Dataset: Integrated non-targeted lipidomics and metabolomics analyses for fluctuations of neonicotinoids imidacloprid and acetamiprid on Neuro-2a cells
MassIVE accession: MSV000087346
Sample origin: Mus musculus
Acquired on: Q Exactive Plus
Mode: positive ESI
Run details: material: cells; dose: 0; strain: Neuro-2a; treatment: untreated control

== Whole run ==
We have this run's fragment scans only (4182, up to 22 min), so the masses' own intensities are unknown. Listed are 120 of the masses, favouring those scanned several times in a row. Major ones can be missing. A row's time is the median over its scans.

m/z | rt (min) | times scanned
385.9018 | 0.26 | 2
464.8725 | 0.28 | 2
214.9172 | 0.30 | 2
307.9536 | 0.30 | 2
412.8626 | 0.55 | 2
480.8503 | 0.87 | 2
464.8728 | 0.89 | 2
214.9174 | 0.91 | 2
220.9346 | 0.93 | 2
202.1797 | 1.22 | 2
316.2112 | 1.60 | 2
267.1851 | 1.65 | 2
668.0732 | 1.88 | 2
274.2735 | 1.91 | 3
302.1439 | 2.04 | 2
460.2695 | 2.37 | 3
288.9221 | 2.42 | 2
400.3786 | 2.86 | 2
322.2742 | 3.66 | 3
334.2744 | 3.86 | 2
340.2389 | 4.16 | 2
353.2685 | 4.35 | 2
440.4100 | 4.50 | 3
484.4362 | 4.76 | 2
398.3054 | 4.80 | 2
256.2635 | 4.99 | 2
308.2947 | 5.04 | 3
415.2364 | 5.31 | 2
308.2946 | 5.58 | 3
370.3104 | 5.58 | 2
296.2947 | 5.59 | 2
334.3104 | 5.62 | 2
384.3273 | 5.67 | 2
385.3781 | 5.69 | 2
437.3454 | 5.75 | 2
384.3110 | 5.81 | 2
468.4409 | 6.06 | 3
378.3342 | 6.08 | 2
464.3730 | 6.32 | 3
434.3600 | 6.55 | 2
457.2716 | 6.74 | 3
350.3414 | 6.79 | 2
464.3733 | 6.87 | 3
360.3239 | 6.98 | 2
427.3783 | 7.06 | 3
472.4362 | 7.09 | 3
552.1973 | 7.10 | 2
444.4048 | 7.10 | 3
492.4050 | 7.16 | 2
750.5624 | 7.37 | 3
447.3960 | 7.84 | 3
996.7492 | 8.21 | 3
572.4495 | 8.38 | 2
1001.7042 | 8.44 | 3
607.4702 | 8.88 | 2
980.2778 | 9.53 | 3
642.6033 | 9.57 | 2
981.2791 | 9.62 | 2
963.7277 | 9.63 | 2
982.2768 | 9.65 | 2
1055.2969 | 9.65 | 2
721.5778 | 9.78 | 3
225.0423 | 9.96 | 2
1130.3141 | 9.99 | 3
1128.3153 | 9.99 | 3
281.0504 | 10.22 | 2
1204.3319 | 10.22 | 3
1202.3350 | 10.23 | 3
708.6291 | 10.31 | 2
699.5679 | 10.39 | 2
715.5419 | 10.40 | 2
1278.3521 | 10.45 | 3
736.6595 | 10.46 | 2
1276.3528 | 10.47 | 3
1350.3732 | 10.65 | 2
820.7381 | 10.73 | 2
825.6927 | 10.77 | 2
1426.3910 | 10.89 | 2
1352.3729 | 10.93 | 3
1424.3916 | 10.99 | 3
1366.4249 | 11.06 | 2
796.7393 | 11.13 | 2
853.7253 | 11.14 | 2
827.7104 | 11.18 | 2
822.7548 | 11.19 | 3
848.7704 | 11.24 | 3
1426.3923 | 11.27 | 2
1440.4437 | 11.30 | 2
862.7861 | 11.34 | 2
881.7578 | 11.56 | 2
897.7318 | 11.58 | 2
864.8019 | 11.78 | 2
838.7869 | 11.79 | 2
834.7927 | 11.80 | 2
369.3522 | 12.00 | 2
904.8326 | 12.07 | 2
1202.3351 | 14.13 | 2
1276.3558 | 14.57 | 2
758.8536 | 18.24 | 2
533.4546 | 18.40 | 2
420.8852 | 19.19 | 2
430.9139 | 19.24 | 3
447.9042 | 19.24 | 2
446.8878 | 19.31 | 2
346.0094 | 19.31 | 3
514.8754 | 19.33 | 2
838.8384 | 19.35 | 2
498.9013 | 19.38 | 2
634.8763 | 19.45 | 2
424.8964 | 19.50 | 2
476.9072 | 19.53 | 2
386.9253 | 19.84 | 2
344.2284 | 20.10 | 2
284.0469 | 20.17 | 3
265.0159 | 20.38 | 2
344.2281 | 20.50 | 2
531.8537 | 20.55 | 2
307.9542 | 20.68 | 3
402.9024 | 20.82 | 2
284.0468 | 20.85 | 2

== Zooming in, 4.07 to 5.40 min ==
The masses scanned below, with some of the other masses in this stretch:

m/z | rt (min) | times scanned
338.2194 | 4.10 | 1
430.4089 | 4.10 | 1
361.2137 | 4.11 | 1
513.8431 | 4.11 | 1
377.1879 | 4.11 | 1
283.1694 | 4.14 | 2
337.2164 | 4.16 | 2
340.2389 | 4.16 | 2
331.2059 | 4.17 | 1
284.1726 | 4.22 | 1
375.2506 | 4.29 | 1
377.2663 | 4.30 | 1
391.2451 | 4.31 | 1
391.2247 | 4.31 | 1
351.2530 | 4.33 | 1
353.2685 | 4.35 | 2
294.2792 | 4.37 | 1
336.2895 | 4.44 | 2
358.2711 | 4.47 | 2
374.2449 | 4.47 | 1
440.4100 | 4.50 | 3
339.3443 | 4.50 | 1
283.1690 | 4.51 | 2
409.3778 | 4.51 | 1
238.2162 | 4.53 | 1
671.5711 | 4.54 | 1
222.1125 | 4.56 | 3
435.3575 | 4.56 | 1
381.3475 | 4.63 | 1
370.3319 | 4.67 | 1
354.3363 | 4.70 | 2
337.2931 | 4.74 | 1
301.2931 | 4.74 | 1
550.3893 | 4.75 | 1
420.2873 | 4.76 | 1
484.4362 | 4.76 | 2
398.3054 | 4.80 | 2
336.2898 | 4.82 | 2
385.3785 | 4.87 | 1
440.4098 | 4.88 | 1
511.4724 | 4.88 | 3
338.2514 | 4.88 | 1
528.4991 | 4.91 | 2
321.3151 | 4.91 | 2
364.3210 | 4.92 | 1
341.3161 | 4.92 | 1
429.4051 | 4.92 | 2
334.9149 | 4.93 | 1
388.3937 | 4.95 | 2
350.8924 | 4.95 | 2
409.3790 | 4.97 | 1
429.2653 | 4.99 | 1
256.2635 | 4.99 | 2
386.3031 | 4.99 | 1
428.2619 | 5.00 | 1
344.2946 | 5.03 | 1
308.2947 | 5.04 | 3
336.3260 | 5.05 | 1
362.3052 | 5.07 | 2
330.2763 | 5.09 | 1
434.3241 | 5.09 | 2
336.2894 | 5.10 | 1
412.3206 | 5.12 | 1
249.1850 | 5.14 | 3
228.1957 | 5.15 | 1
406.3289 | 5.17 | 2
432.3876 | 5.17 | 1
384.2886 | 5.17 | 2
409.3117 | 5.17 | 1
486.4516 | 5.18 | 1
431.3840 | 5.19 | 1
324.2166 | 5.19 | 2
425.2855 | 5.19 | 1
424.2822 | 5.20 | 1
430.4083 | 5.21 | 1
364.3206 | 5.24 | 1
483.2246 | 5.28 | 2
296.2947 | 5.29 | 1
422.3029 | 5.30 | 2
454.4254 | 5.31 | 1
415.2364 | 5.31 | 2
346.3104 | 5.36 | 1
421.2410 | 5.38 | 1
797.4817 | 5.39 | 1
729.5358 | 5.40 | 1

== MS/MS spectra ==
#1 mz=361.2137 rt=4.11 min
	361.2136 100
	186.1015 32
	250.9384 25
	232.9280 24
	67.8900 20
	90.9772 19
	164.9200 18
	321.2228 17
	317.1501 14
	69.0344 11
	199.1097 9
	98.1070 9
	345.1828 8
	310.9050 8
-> Small ions: 69.0344 C4H5O+. No confident formula. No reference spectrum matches.

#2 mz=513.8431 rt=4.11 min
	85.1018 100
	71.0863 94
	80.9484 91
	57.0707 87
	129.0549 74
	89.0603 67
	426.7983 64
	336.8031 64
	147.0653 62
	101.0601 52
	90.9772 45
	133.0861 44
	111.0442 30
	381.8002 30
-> Small ions: 129.0549 C6H9O3+, 89.0603 C4H9O2+, 85.1018 C6H13+, 71.0863 C5H11+, 57.0707 C4H9+. No confident formula. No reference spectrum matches.

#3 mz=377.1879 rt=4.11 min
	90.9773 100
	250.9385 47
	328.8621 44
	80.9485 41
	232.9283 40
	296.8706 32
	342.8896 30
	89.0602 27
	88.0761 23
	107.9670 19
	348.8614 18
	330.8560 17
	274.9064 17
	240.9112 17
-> Small ions: 89.0602 C4H9O2+, 88.0761 C4H10NO+. No confident formula. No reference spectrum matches.

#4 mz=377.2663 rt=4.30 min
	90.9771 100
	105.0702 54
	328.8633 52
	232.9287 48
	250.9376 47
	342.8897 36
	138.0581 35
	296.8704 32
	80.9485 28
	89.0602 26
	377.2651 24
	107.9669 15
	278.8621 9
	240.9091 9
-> Small ions: 105.0702 C8H9+, 89.0602 C4H9O2+. No confident formula. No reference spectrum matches.

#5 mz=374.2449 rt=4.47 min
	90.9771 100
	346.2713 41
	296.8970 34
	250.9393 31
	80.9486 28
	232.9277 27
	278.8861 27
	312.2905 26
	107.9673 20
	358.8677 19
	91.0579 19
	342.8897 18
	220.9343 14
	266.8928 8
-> Best ion formula, uncertain: C21H37KNO2+. Another ion of the same compound would help confirm this. Much of the strong signal is not assigned to this ion.

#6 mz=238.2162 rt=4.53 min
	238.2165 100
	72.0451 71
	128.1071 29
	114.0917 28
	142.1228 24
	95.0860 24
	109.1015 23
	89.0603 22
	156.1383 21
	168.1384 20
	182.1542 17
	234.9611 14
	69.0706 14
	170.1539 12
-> Neutral losses: C4H8 to 182.1542, C5H8 to 170.1539. Best ion formula, uncertain: C15H28NO+. Estimated probability 0.88.

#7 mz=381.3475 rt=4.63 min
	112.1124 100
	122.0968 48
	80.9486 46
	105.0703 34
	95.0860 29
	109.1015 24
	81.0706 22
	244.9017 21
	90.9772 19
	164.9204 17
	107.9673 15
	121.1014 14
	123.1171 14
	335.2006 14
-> Small ions: 122.0968 C8H12N+, 112.1124 C7H14N+, 109.1015 C8H13+, 105.0703 C8H9+, 95.0860 C7H11+. No confident formula. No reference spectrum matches.

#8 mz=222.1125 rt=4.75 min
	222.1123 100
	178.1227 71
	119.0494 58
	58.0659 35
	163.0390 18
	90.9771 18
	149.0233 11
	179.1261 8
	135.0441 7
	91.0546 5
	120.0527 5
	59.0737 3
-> The ion is C12H16NO3+. Estimated probability 1.00.
Candidates for C12H16NO3 [M]+, with the chance of each: C[N+](C)(C)CC(=O)c1ccc(C(=O)O)cc1 (in silico) 0.09; C[N+](C)(C)C(C(=O)O)C(=O)c1ccccc1 (in silico) 0.07; none of these 0.84

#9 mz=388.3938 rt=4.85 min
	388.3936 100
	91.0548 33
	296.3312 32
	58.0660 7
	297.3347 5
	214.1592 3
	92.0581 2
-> N-Benzyldimethylstearyl ammonium, CCCCCCCCCCCCCCCCCC[N+](C)(C)Cc1ccccc1 or a close isomer (C27H50N, [M]+). Estimated probability 0.95. Class: Benzene and substituted derivatives.

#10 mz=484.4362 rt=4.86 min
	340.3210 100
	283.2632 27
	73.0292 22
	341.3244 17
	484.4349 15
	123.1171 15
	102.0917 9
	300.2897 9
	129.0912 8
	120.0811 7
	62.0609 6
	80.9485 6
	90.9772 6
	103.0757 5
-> Best ion formula, uncertain: C29H58NO4+. Estimated probability 0.59.

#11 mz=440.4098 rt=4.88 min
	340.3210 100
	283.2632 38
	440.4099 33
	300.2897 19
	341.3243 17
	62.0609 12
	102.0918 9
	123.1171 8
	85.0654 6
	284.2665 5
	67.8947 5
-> C27H54NO3+; most likely C27H53NO3 as [M+H]+. No structure assigned. Estimated probability 0.96. Class: Fatty Acyls.
Candidates for C27H53NO3 [M+H]+, with the chance of each: CCCCCCCCCCCCCCCC(=O)OCCN1C(C)(C)CC(O)CC1(C)C (in silico) 0.20; none of these 0.80

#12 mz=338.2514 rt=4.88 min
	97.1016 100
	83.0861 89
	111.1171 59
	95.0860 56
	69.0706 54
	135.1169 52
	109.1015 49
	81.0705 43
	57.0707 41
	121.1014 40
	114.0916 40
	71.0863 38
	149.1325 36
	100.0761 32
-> Peaks explained: 111.1171 C8H15+, 97.1016 C7H13+, 83.0861 C6H11+. Best ion formula, uncertain: C16H36NO6+. Estimated probability 0.67.

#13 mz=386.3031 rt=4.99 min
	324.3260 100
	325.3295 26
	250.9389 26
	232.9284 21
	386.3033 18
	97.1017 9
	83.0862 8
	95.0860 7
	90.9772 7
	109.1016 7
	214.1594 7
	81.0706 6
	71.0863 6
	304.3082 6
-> The ion is C23H41NNaO2+. Another ion of the same compound would help confirm this. Much of the strong signal is not assigned to this ion.

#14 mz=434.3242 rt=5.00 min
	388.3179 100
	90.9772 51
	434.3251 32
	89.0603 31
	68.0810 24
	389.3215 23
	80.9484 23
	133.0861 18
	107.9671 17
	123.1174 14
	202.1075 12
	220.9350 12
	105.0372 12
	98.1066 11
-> Small ions: 89.0603 C4H9O2+. No confident formula. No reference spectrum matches.

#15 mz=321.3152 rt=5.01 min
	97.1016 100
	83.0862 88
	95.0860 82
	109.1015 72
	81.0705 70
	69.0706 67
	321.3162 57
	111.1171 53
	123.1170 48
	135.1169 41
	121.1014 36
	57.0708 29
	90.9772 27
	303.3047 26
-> Neutral losses: H2O to 303.3047. Small ions: 109.1015 C8H13+, 97.1016 C7H13+, 95.0860 C7H11+, 83.0862 C6H11+, 81.0705 C6H9+. No confident formula. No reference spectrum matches.

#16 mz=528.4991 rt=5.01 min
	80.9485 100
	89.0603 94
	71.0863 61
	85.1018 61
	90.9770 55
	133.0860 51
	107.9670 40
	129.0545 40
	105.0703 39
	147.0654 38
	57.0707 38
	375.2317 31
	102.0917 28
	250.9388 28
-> The ion is C32H66NO4+. Another ion of the same compound would help confirm this. Estimated probability 0.93.

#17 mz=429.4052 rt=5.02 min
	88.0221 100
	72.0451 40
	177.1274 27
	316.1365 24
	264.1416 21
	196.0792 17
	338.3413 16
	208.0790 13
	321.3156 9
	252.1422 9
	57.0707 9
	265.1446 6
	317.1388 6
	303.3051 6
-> Best ion formula, uncertain: C25H53N2O3+. A better scan would help confirm this. Much of the strong signal is not assigned to this ion.

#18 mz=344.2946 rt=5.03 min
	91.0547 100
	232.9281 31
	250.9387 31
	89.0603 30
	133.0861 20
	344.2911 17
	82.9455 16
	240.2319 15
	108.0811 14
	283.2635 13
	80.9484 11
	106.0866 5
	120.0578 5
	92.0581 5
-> Peaks explained: 240.2319 C15H30NO+, 108.0811 C7H10N+, 91.0547 C7H7+. Tentatively the lipid FA 16:1 amide of benzylamine (C23H37NO, [M+H]+). Much of the strong signal is not assigned to this ion.

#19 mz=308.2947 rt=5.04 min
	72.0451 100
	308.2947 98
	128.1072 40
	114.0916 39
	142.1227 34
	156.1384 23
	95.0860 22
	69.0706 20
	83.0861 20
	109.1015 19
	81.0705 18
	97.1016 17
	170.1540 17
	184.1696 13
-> Tentatively the lipid FA 18:2 amide of dimethylamine (C20H37NO, [M+H]+). Estimated probability 0.61.

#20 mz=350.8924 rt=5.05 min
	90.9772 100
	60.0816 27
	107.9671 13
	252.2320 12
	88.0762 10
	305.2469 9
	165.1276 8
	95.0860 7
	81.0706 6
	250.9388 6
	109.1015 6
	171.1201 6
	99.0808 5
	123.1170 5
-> Likely inorganic or metal-containing ion. A better scan would help confirm this. Estimated probability 0.78.

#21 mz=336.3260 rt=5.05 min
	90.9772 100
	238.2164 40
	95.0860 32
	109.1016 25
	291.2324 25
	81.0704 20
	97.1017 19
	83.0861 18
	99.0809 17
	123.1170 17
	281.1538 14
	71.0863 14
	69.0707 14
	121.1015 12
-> C22H42NO+; most likely C22H41NO as [M+H]+. No structure assigned. Estimated probability 0.71.

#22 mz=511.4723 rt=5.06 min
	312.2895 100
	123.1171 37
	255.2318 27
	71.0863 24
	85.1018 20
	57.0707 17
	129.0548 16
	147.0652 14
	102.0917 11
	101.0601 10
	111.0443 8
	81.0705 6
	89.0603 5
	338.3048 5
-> The ion is C32H63O4+. Estimated probability 0.96. Class: Fatty Acyls. A better scan would help confirm this.

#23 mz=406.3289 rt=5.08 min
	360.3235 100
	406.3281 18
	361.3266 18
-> The ion is C23H45NNaO3+. A better scan would help confirm this. Estimated probability 0.90.
Candidates for C23H45NO3 [M+Na]+, with the chance of each: Serinolamide A, CCCCCCCCCCCCCC=CCCC(=O)N(C)C(CO)COC 0.21; 11-(dodecanoylamino)undecanoic acid, CCCCCCCCCCCC(=O)NCCCCCCCCCCC(=O)O 0.03; none of these 0.76

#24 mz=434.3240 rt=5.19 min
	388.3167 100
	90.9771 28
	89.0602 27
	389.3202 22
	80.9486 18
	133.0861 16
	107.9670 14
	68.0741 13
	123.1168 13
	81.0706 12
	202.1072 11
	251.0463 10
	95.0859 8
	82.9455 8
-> Small ions: 95.0859 C7H11+, 89.0602 C4H9O2+, 81.0706 C6H9+. No confident formula. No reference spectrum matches.

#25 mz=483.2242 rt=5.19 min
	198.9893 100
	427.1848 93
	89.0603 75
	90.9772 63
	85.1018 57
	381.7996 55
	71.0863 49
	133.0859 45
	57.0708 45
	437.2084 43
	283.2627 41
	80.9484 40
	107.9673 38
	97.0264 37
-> Small ions: 89.0603 C4H9O2+, 85.1018 C6H13+, 71.0863 C5H11+, 57.0708 C4H9+. No confident formula. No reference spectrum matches.

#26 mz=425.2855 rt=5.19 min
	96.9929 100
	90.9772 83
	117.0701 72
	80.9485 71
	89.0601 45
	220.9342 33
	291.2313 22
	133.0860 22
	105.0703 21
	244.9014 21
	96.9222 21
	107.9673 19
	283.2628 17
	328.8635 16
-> Small ions: 117.0701 C9H9+, 105.0703 C8H9+, 89.0601 C4H9O2+. No confident formula. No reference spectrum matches.

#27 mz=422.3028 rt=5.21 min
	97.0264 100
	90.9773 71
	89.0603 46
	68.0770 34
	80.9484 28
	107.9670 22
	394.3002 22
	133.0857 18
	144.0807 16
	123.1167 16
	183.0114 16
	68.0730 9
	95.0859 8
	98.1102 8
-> Best ion formula, uncertain: C23H45KNO3+. Another ion of the same compound would help confirm this. Much of the strong signal is not assigned to this ion.

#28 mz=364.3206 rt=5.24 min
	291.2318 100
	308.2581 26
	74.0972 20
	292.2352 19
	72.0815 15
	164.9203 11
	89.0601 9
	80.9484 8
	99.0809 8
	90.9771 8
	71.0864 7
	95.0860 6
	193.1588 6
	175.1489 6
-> Neutral losses: C4H8 to 308.2581. Assigned product ions: 308.2581 C19H34NO2+, 291.2318 C19H31O2+, 74.0972 C4H12N+. Best ion formula, uncertain: C23H42NO2+. Estimated probability 0.70.

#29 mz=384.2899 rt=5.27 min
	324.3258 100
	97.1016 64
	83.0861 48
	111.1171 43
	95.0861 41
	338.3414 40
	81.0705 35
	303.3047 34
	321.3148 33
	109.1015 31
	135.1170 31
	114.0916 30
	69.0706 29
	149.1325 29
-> Small ions: 111.1171 C8H15+, 97.1016 C7H13+, 95.0861 C7H11+, 83.0861 C6H11+, 81.0705 C6H9+. No confident formula. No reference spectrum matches.

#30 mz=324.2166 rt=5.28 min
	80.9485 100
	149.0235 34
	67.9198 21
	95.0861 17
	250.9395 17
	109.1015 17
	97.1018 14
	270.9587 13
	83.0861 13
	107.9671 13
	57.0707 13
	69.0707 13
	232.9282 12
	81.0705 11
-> Best ion formula, uncertain: C18H30NO4+.

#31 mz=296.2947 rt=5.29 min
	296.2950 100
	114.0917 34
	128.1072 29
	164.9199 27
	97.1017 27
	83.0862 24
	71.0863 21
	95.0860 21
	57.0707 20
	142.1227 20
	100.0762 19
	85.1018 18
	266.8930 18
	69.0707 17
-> C19H38NO+; most likely C19H37NO as [M+H]+. No structure assigned. Estimated probability 0.75.

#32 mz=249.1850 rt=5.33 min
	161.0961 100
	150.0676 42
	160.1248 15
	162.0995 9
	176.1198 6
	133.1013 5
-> C16H25O2+; most likely C16H24O2 as [M+H]+. No structure assigned. Estimated probability 0.86.

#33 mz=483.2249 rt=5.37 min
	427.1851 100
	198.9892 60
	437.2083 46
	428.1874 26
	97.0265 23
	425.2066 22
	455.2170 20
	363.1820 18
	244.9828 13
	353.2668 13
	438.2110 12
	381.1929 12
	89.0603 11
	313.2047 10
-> Small ions: 89.0603 C4H9O2+. No confident formula. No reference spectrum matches.

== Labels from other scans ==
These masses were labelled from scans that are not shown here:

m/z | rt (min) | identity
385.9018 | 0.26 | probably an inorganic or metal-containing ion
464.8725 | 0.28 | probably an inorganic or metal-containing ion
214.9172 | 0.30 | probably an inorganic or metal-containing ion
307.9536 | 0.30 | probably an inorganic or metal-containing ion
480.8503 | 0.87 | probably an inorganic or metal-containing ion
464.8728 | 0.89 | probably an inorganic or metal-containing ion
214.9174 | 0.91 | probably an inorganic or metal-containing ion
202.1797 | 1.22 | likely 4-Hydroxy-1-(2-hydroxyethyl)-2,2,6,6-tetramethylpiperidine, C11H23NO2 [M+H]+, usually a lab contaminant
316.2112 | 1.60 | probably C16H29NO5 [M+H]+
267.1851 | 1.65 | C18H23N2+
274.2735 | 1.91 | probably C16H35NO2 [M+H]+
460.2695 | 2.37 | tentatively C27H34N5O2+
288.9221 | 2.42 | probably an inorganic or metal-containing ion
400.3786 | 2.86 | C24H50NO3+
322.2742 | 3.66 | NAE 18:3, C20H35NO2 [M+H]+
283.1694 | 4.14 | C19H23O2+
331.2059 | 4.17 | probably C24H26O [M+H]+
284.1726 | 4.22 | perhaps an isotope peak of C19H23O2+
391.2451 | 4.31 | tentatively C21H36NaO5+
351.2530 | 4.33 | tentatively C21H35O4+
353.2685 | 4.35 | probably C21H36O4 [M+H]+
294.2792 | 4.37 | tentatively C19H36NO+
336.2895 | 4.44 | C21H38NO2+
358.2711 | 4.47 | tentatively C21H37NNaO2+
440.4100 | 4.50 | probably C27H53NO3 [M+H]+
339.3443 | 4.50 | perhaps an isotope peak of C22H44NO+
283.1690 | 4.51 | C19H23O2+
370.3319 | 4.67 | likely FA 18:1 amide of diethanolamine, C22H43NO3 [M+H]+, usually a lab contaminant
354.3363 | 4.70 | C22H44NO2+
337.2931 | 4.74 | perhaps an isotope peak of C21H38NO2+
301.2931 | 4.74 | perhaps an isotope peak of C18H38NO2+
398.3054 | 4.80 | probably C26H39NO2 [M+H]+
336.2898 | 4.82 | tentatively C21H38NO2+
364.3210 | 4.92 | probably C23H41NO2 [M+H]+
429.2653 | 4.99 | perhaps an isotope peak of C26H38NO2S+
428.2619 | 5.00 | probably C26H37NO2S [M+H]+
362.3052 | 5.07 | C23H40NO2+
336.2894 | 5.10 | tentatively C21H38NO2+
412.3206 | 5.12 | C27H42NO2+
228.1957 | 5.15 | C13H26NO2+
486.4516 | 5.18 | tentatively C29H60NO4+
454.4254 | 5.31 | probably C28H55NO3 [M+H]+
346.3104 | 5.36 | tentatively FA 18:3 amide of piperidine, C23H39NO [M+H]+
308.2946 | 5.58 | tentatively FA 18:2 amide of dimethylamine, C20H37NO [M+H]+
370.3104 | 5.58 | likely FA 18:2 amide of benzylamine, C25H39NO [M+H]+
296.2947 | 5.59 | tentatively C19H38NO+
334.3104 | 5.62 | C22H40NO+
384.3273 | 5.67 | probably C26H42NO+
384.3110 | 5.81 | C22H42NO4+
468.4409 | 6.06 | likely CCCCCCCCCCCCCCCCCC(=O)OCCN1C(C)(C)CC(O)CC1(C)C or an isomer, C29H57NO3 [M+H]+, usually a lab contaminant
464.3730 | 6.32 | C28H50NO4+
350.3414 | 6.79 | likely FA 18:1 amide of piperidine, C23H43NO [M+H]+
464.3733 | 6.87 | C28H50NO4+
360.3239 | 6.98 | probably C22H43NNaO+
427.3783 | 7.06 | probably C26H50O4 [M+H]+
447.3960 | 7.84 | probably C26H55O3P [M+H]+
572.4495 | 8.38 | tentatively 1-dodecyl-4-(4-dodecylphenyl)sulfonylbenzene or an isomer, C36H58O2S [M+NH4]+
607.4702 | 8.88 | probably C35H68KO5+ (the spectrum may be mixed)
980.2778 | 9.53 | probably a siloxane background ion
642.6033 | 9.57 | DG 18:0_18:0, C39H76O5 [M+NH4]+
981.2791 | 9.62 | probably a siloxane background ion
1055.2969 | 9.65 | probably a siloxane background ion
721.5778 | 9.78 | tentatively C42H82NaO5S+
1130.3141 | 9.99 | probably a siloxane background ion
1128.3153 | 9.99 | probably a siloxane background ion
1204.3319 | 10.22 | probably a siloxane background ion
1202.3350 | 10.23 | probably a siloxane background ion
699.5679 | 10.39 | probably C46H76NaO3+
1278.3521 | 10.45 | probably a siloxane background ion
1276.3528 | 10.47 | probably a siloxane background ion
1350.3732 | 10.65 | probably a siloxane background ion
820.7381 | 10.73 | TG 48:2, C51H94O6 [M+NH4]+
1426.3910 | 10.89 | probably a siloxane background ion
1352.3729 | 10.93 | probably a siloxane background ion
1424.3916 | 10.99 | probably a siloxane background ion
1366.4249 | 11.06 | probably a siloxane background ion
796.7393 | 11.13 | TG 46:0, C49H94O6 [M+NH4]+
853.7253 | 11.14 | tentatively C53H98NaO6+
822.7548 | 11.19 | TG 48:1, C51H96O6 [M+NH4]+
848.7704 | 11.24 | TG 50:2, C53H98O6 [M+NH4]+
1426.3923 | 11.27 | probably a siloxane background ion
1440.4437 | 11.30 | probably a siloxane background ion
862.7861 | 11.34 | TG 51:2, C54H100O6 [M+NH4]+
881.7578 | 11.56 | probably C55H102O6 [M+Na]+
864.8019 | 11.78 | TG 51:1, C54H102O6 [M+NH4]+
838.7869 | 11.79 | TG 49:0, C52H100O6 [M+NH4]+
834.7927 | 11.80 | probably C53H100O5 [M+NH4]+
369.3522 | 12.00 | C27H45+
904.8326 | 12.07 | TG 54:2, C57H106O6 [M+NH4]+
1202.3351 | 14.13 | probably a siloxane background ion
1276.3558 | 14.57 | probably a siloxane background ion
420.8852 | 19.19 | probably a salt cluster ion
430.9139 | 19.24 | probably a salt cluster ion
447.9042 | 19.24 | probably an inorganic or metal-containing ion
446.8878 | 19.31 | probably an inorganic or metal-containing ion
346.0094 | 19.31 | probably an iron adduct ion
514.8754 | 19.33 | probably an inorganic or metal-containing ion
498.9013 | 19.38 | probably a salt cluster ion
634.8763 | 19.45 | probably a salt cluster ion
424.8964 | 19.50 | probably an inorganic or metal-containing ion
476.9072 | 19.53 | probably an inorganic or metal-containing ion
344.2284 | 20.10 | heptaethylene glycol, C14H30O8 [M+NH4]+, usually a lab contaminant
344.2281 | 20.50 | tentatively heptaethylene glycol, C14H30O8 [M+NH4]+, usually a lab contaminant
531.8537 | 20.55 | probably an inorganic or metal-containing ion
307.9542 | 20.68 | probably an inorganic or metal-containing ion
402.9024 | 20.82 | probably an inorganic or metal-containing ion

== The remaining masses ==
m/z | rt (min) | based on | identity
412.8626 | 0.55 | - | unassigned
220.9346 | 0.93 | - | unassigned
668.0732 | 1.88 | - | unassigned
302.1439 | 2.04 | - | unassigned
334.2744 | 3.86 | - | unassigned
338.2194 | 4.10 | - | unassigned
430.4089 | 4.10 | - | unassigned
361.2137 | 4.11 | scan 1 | unassigned
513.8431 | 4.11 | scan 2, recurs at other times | unassigned (perhaps background, or a peak's tail)
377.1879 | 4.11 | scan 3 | unassigned
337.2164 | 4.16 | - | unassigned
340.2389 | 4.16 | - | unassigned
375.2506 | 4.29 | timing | probably [M+Na]+ of the molecule that gives 353.2685 (C21H36O4)
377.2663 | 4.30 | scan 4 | unassigned
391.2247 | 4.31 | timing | probably [M+K]+ of the molecule that gives 353.2685 (C21H36O4)
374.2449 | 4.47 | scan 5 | tentatively C21H37KNO2+ (the spectrum may be mixed)
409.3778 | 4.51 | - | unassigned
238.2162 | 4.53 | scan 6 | tentatively C15H28NO+
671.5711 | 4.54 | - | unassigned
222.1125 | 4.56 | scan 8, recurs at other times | C12H16NO3+ (perhaps background, or a peak's tail)
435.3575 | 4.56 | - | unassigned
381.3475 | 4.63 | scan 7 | unassigned
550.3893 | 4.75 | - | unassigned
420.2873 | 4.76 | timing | probably [M+Na]+ of the molecule that gives 398.3054 (C26H39NO2)
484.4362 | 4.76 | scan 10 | tentatively C29H58NO4+
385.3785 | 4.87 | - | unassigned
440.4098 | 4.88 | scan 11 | probably C27H53NO3 [M+H]+
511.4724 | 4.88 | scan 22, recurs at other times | probably C32H63O4+ (perhaps background, or a peak's tail)
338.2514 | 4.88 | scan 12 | tentatively C16H36NO6+
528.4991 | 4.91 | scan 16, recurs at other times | probably C32H66NO4+ (perhaps background, or a peak's tail)
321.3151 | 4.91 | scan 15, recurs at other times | unassigned (perhaps background, or a peak's tail)
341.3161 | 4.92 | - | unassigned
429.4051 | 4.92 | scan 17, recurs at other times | tentatively C25H53N2O3+ (the spectrum may be mixed) (perhaps background, or a peak's tail)
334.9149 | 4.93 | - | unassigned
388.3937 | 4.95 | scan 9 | N-Benzyldimethylstearyl ammonium or an isomer, C27H50N [M]+, usually a lab contaminant
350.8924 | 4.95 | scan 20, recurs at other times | probably an inorganic or metal-containing ion (perhaps background, or a peak's tail)
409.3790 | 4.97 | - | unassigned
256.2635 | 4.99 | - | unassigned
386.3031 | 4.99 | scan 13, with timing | probably [M+Na]+ of the molecule that gives 364.3210 (C23H41NO2)
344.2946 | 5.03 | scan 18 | tentatively FA 16:1 amide of benzylamine, C23H37NO [M+H]+ (the spectrum may be mixed)
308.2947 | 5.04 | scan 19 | tentatively FA 18:2 amide of dimethylamine, C20H37NO [M+H]+
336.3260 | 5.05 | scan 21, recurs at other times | probably C22H41NO [M+H]+ (perhaps background, or a peak's tail)
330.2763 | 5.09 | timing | probably [M+Na]+ of the molecule that gives 308.2947 (tentatively FA 18:2 amide of dimethylamine)
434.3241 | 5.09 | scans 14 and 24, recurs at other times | unassigned (perhaps background, or a peak's tail)
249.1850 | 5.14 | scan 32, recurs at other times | probably C16H24O2 [M+H]+ (perhaps background, or a peak's tail)
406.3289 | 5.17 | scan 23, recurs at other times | probably C23H45NNaO3+ (perhaps background, or a peak's tail)
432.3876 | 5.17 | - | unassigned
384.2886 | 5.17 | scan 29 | unassigned
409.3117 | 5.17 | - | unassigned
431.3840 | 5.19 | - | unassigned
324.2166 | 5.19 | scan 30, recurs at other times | tentatively C18H30NO4+ (perhaps background, or a peak's tail)
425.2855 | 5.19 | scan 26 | unassigned
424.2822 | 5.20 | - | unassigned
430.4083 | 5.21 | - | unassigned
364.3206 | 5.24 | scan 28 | tentatively C23H42NO2+
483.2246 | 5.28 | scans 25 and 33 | unassigned
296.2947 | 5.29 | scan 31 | probably C19H37NO [M+H]+
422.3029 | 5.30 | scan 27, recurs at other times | tentatively C23H45KNO3+ (the spectrum may be mixed) (perhaps background, or a peak's tail)
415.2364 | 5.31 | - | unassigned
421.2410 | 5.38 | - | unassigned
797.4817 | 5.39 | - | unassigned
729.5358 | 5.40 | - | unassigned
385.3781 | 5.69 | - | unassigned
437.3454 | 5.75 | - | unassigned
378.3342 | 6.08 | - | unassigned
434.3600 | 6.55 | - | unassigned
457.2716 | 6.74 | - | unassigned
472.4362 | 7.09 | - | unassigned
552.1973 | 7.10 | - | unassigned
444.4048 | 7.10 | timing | probably [M+NH4]+ of the molecule that gives 427.3783 (C26H50O4)
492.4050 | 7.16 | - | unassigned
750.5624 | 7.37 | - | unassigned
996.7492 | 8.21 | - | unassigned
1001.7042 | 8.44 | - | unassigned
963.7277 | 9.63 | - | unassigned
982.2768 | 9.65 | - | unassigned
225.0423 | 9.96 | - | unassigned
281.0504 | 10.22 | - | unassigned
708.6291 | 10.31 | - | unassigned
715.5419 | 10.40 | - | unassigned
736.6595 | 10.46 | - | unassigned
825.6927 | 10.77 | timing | probably [M+Na]+ of the molecule that gives 820.7381 (TG 48:2)
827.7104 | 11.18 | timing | probably [M+Na]+ of the molecule that gives 822.7548 (TG 48:1)
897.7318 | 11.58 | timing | probably [M+K]+ of the molecule that gives 881.7578 (C55H102O6)
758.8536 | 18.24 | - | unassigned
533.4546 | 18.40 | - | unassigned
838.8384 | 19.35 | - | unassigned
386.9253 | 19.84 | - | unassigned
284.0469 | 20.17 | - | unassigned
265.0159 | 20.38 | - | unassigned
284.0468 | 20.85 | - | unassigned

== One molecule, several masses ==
- At 4.35 min, 3 masses probably come from one molecule, C21H36O4: 353.2685 [M+H]+, 375.2506 [M+Na]+ and 391.2247 [M+K]+.
- At 4.80 min, 2 masses probably come from one molecule, C26H39NO2: 398.3054 [M+H]+ and 420.2873 [M+Na]+.
- At 4.92 min, 2 masses probably come from one molecule, C23H41NO2: 364.3210 [M+H]+ and 386.3031 [M+Na]+.
- At 5.04 min, 2 masses probably come from one molecule, tentatively FA 18:2 amide of dimethylamine (C20H37NO): 308.2947 [M+H]+ and 330.2763 [M+Na]+.
- At 7.06 min, 2 masses probably come from one molecule, C26H50O4: 427.3783 [M+H]+ and 444.4048 [M+NH4]+.
- At 10.73 min, 2 masses probably come from one molecule, TG 48:2 (C51H94O6): 820.7381 [M+NH4]+ and 825.6927 [M+Na]+.
- At 11.19 min, 2 masses probably come from one molecule, TG 48:1 (C51H96O6): 822.7548 [M+NH4]+ and 827.7104 [M+Na]+.
- At 11.56 min, 2 masses probably come from one molecule, C55H102O6: 881.7578 [M+Na]+ and 897.7318 [M+K]+.